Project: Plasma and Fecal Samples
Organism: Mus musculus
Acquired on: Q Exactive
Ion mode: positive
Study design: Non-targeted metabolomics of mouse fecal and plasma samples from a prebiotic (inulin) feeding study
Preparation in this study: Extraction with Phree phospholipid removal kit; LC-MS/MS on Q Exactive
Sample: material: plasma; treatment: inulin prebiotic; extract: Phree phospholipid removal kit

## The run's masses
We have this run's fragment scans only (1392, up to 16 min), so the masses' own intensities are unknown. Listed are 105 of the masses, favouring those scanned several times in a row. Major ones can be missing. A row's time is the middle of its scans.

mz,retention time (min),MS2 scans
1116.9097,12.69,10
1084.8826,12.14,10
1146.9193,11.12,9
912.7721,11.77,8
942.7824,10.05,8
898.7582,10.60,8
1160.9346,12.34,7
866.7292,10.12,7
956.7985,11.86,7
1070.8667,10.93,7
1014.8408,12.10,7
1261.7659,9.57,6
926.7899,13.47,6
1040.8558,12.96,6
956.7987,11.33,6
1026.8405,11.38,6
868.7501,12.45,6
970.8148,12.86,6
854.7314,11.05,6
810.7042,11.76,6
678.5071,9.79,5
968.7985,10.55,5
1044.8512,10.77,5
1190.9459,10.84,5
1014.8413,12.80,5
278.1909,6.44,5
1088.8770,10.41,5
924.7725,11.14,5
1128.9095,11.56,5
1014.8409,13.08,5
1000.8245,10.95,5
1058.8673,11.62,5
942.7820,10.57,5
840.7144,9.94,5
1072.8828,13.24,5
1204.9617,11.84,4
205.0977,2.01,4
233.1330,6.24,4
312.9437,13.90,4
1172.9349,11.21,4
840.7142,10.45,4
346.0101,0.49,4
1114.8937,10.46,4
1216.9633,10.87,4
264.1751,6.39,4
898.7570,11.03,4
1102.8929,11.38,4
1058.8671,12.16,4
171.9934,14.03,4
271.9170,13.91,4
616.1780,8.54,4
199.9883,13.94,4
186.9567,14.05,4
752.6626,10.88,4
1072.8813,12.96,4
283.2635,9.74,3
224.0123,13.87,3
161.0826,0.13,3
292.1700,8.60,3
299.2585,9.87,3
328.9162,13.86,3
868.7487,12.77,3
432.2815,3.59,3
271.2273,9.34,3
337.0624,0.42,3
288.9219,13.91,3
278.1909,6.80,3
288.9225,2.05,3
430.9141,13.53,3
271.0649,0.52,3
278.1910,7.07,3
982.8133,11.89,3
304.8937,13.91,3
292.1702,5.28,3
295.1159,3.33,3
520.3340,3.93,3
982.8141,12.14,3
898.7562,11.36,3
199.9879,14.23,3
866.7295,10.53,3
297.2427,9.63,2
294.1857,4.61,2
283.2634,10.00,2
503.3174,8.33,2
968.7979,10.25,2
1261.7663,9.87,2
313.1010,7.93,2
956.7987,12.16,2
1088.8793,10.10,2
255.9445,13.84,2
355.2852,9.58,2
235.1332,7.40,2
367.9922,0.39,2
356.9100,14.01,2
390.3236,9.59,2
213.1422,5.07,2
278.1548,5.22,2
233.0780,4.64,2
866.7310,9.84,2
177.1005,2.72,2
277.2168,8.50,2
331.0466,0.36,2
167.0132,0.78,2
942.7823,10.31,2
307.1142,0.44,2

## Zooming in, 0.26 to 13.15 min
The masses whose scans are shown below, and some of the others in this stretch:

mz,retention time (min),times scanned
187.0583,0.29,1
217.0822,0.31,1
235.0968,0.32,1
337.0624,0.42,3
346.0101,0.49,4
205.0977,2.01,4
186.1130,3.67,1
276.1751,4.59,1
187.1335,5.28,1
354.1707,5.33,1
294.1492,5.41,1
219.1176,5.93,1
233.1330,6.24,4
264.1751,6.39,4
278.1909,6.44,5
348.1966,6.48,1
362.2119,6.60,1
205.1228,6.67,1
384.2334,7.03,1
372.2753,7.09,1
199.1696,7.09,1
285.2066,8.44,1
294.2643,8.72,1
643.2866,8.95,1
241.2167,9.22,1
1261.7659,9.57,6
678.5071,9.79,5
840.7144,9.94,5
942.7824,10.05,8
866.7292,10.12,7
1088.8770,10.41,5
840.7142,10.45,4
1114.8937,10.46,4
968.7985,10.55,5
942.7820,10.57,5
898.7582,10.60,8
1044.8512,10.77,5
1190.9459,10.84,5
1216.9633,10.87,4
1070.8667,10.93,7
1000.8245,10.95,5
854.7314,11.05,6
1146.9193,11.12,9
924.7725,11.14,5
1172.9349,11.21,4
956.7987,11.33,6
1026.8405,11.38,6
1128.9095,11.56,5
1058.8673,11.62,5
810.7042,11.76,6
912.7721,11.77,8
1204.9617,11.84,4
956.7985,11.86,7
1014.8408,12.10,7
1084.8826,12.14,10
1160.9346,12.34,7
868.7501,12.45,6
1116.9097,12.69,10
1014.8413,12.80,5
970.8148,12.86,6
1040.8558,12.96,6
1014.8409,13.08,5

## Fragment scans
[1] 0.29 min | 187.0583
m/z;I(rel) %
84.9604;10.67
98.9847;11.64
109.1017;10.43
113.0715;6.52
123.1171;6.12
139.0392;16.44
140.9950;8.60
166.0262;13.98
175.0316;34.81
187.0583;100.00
Reads as inorganic or metal-containing ion. This scan alone may not settle the call.

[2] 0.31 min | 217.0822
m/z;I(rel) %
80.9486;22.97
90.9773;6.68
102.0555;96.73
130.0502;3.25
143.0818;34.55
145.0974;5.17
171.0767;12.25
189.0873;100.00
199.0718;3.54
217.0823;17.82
The ion is C8H13N2O5+. Likely class: Carboxylic acids and derivatives.
Peak formulas, by exact mass:
- 217.0823 precursor
- 189.0873 C7H13N2O4+
- 171.0767 C7H11N2O3+
- 145.0974 C6H13N2O2+
- 143.0818 C6H11N2O2+
- 102.0555 C4H8NO2+

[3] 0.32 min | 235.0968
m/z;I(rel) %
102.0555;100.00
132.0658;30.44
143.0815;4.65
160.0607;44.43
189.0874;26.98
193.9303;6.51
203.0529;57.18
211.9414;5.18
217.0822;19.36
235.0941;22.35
Best ion formula, uncertain: C13H15O4+. The call may need more than this one scan. Some main peaks are unassigned, so the spectrum may be mixed.

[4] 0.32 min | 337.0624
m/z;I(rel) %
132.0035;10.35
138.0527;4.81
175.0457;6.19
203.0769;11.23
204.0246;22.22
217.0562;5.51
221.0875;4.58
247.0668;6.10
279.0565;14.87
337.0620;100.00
Ranked ion formulas (unconfirmed): C16H14N2NaO3S+ 0.10.

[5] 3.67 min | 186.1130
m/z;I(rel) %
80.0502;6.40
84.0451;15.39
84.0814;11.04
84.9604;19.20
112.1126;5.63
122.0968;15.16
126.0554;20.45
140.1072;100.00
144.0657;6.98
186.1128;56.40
Likely formula C9H15NO3 ([M+H]+, ion C9H16NO3+). Likely class: Carboxylic acids and derivatives.
Peak formulas, by exact mass:
- 186.1128 precursor
- 144.0657 C6H10NO3+
- 140.1072 C8H14NO+
- 126.0554 C6H8NO2+
- 122.0968 C8H12N+
- 112.1126 C7H14N+
- 84.0814 C5H10N+
- 84.0451 C4H6NO+
- 80.0502 C5H6N+

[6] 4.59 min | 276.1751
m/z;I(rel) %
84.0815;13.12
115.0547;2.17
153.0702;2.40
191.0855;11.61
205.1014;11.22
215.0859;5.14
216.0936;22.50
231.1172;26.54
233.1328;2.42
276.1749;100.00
[M+H]+, C20H21N, CN(C)CCC=C1c2ccccc2C=Cc2ccccc21, cyclobenzaprine [level 2]. (Benzenoids > Dibenzocycloheptenes).
Peak formulas, by exact mass:
- 276.1749 precursor
- 233.1328 C18H17+
- 231.1172 C18H15+
- 216.0936 C17H12+•
- 205.1014 C16H13+ (piece *C=C1c2ccccc2C=Cc2ccccc21)
- 191.0855 C15H11+
- 153.0702 C12H9+
- 115.0547 C9H7+
- 84.0815 C5H10N+

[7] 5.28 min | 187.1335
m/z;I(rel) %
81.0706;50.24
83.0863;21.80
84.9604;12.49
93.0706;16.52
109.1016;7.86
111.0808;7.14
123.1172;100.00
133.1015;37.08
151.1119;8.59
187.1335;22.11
Likely formula C10H18O3 ([M+H]+, ion C10H19O3+).
Peak formulas, by exact mass:
- 187.1335 precursor
- 151.1119 C10H15O+
- 133.1015 C10H13+
- 123.1172 C9H15+
- 111.0808 C7H11O+
- 109.1016 C8H13+
- 93.0706 C7H9+
- 83.0863 C6H11+
- 81.0706 C6H9+

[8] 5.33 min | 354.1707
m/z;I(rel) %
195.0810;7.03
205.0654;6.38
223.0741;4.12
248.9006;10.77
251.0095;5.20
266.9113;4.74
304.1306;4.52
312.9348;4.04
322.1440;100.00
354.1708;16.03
The ion is C21H24NO4+.
Peak formulas, by exact mass:
- 354.1708 precursor
- 322.1440 C20H20NO3+
- 205.0654 C15H9O+
- 195.0810 C14H11O+

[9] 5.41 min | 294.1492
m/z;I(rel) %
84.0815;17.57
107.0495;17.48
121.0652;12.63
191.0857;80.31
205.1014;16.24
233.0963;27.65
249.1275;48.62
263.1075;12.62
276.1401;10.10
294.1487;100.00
Formula C19H19NO2 ([M+H]+), rings plus double bonds: 11. No structure assigned.
Peak formulas, by exact mass:
- 294.1487 precursor
- 263.1075 C18H15O2+
- 249.1275 C18H17O+
- 233.0963 C17H13O+
- 205.1014 C16H13+
- 191.0857 C15H11+
- 121.0652 C8H9O+
- 107.0495 C7H7O+
- 84.0815 C5H10N+

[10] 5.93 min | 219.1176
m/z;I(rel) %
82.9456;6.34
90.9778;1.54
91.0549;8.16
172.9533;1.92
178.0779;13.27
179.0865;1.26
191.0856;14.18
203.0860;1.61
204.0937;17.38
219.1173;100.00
The ion is C17H15+.
Peak formulas, by exact mass:
- 219.1173 precursor
- 204.0937 C16H12+•
- 203.0860 C16H11+
- 191.0856 C15H11+
- 179.0865 C14H11+
- 178.0779 C14H10+•
- 91.0549 C7H7+

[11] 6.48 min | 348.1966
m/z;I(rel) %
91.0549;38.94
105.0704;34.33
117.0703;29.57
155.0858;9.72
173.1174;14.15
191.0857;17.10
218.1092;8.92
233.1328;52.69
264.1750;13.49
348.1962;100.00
Likely formula C23H25NO2 ([M+H]+, ion C23H26NO2+). Likely class: Dibenzocycloheptenes.
Peak formulas, by exact mass:
- 348.1962 precursor
- 264.1750 C19H22N+
- 233.1328 C18H17+
- 218.1092 C17H14+•
- 191.0857 C15H11+
- 155.0858 C12H11+
- 117.0703 C9H9+
- 105.0704 C8H9+
- 91.0549 C7H7+
Candidates for C23H25NO2 [M+H]+, with the chance of each:
- O=C(O)C1CCCN1CCC=C1c2ccccc2CCc2ccccc21, p=0.27
- not listed, p=0.73

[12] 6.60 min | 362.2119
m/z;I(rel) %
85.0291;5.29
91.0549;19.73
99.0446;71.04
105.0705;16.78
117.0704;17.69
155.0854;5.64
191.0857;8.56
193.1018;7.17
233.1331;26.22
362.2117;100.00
The ion is C24H28NO2+. Likely class: Dibenzocycloheptenes.
Peak formulas, by exact mass:
- 362.2117 precursor
- 233.1331 C18H17+
- 193.1018 C15H13+
- 191.0857 C15H11+
- 155.0854 C12H11+
- 117.0704 C9H9+
- 105.0705 C8H9+
- 99.0446 C5H7O2+
- 91.0549 C7H7+
- 85.0291 C4H5O2+

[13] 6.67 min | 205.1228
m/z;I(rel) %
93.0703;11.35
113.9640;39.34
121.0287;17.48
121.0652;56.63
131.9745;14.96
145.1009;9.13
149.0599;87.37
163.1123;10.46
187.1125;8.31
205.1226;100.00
The ion is C13H17O2+. May be an in-source fragment.
Peak formulas, by exact mass:
- 205.1226 precursor
- 187.1125 C13H15O+
- 163.1123 C11H15O+
- 149.0599 C9H9O2+
- 145.1009 C11H13+
- 121.0652 C8H9O+
- 121.0287 C7H5O2+
- 93.0703 C7H9+

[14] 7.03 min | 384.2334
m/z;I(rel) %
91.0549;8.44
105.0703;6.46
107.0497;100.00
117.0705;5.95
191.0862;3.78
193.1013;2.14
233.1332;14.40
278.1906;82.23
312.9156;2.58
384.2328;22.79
C27H30NO+ fits the precursor's mass; [M+H]+ of C27H29NO. Structure not assigned.
Peak formulas, by exact mass:
- 384.2328 precursor
- 278.1906 C20H24N+
- 233.1332 C18H17+
- 117.0705 C9H9+
- 107.0497 C7H7O+
- 105.0703 C8H9+
- 91.0549 C7H7+

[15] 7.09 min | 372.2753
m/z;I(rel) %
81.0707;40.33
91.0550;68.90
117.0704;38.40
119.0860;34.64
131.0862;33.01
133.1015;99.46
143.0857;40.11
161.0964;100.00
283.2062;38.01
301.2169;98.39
Likely formula C20H34O5 ([M+NH4]+, ion C20H38NO5+).
Peak formulas, by exact mass:
- 301.2169 C20H29O2+
- 283.2062 C20H27O+
- 161.0964 C11H13O+
- 143.0857 C11H11+
- 133.1015 C10H13+
- 131.0862 C10H11+
- 119.0860 C9H11+
- 117.0704 C9H9+
- 91.0550 C7H7+
- 81.0707 C6H9+

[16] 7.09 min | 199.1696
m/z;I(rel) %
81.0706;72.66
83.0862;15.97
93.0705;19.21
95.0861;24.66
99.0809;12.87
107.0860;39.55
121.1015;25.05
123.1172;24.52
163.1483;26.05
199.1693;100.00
The ion is C12H23O2+.
Peak formulas, by exact mass:
- 199.1693 precursor
- 163.1483 C12H19+
- 123.1172 C9H15+
- 121.1015 C9H13+
- 107.0860 C8H11+
- 99.0809 C6H11O+
- 95.0861 C7H11+
- 93.0705 C7H9+
- 83.0862 C6H11+
- 81.0706 C6H9+

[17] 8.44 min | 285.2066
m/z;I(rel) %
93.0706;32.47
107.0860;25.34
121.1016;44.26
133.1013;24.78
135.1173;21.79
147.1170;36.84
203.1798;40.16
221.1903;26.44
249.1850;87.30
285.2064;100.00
The ion is C16H29O4+.
Peak formulas, by exact mass:
- 285.2064 precursor
- 249.1850 C16H25O2+
- 221.1903 C15H25O+
- 203.1798 C15H23+
- 147.1170 C11H15+
- 135.1173 C10H15+
- 133.1013 C10H13+
- 121.1016 C9H13+
- 107.0860 C8H11+
- 93.0706 C7H9+

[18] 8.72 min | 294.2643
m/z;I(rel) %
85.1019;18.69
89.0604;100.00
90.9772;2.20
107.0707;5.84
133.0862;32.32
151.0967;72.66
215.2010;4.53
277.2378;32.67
Likely formula C15H32O4 ([M+NH4]+, ion C15H36NO4+). Likely class: Organooxygen compounds.
Peak formulas, by exact mass:
- 277.2378 C15H33O4+
- 215.2010 C13H27O2+
- 151.0967 C6H15O4+
- 107.0707 C4H11O3+
- 85.1019 C6H13+
Candidates for C15H32O4 [M+NH4]+, with the chance of each:
- 2-[2-(2-nonoxyethoxy)ethoxy]ethanol, CCCCCCCCCOCCOCCOCCO, p=0.45
- 2-[2-[2-(7-methyloctoxy)ethoxy]ethoxy]ethanol, CC(C)CCCCCCOCCOCCOCCO, p=0.04
- not listed, p=0.51

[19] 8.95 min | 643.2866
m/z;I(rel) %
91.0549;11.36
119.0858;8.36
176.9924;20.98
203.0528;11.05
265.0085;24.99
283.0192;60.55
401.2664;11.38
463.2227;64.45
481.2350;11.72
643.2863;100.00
Lipid LPI 20:4 (C29H49O12P, [M+Na]+); chains and positions are not fixed.
Peak formulas, by exact mass:
- 643.2863 precursor
- 463.2227 C23H37NaO6P+
- 283.0192 C6H13NaO9P+
- 265.0085 C6H11NaO8P+
- 203.0528 C6H12NaO6+
- 176.9924 C3H7NaO5P+
- 119.0858 C9H11+
- 91.0549 C7H7+

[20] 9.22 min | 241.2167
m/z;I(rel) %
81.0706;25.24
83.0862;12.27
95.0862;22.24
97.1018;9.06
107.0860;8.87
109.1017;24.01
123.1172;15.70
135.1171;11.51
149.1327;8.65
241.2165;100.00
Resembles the [M+H]+ spectrum of FA 20:2 (m/z 309.2788); the precursor differs by -C5H8. So [M+H]+ of C15H28O2. The scaffold is a hypothesis.
Peak formulas, by exact mass:
- 241.2165 precursor
- 123.1172 C9H15+
- 109.1017 C8H13+
- 107.0860 C8H11+
- 97.1018 C7H13+
- 95.0862 C7H11+
- 83.0862 C6H11+
- 81.0706 C6H9+

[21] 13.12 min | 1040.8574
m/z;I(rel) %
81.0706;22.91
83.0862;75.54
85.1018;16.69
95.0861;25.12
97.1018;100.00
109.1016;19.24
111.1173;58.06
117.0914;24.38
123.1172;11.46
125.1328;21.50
Fragments with one fitting formula: 125.1328 C9H17+, 123.1172 C9H15+, 117.0914 C6H13O2+, 111.1173 C8H15+, 109.1016 C8H13+, 97.1018 C7H13+, 95.0861 C7H11+, 85.1018 C6H13+, 83.0862 C6H11+, 81.0706 C6H9+.

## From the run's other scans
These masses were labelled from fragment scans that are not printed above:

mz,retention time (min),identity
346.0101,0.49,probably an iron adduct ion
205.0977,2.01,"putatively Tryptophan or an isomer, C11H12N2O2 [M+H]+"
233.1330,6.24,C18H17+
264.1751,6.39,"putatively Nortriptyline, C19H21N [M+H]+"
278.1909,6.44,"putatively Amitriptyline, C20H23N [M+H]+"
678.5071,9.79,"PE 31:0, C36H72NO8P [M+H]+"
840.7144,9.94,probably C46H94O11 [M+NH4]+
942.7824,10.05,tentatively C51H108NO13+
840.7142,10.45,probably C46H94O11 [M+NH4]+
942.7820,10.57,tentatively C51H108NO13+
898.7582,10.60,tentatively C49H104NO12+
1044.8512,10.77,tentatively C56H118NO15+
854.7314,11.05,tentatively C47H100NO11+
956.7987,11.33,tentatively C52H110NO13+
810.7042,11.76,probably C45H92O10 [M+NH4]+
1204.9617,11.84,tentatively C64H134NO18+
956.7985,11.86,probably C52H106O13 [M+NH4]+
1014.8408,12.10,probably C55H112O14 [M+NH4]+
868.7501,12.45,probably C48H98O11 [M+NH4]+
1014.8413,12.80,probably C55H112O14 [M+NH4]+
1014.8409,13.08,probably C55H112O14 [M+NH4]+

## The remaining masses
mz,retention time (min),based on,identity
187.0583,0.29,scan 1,probably an inorganic or metal-containing ion
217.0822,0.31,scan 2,C8H13N2O5+
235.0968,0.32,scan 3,tentatively C13H15O4+ (the spectrum may be mixed)
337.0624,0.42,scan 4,no label
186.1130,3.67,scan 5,probably C9H15NO3 [M+H]+
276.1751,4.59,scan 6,"putatively cyclobenzaprine, C20H21N [M+H]+"
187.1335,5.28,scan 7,probably C10H18O3 [M+H]+
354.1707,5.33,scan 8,C21H24NO4+
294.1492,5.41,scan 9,probably C19H19NO2 [M+H]+
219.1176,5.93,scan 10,C17H15+
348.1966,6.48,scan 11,probably C23H25NO2 [M+H]+
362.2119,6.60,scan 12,C24H28NO2+
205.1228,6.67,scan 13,C13H17O2+
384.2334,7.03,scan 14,probably C27H29NO [M+H]+
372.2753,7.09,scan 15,probably C20H34O5 [M+NH4]+
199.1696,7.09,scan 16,C12H23O2+
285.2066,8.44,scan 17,C16H29O4+
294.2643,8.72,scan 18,probably C15H32O4 [M+NH4]+
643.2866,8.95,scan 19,"LPI 20:4, C29H49O12P [M+Na]+"
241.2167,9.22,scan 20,probably C15H28O2 [M+H]+
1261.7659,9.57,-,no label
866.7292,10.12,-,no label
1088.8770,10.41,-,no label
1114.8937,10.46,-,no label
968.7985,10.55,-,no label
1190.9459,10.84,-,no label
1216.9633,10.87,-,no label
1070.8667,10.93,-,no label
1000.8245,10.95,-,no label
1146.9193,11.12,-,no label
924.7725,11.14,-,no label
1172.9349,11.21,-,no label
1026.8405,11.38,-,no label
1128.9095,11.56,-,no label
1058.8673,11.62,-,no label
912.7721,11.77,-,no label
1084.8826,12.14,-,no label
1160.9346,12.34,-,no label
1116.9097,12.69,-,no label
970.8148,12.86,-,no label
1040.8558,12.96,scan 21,no label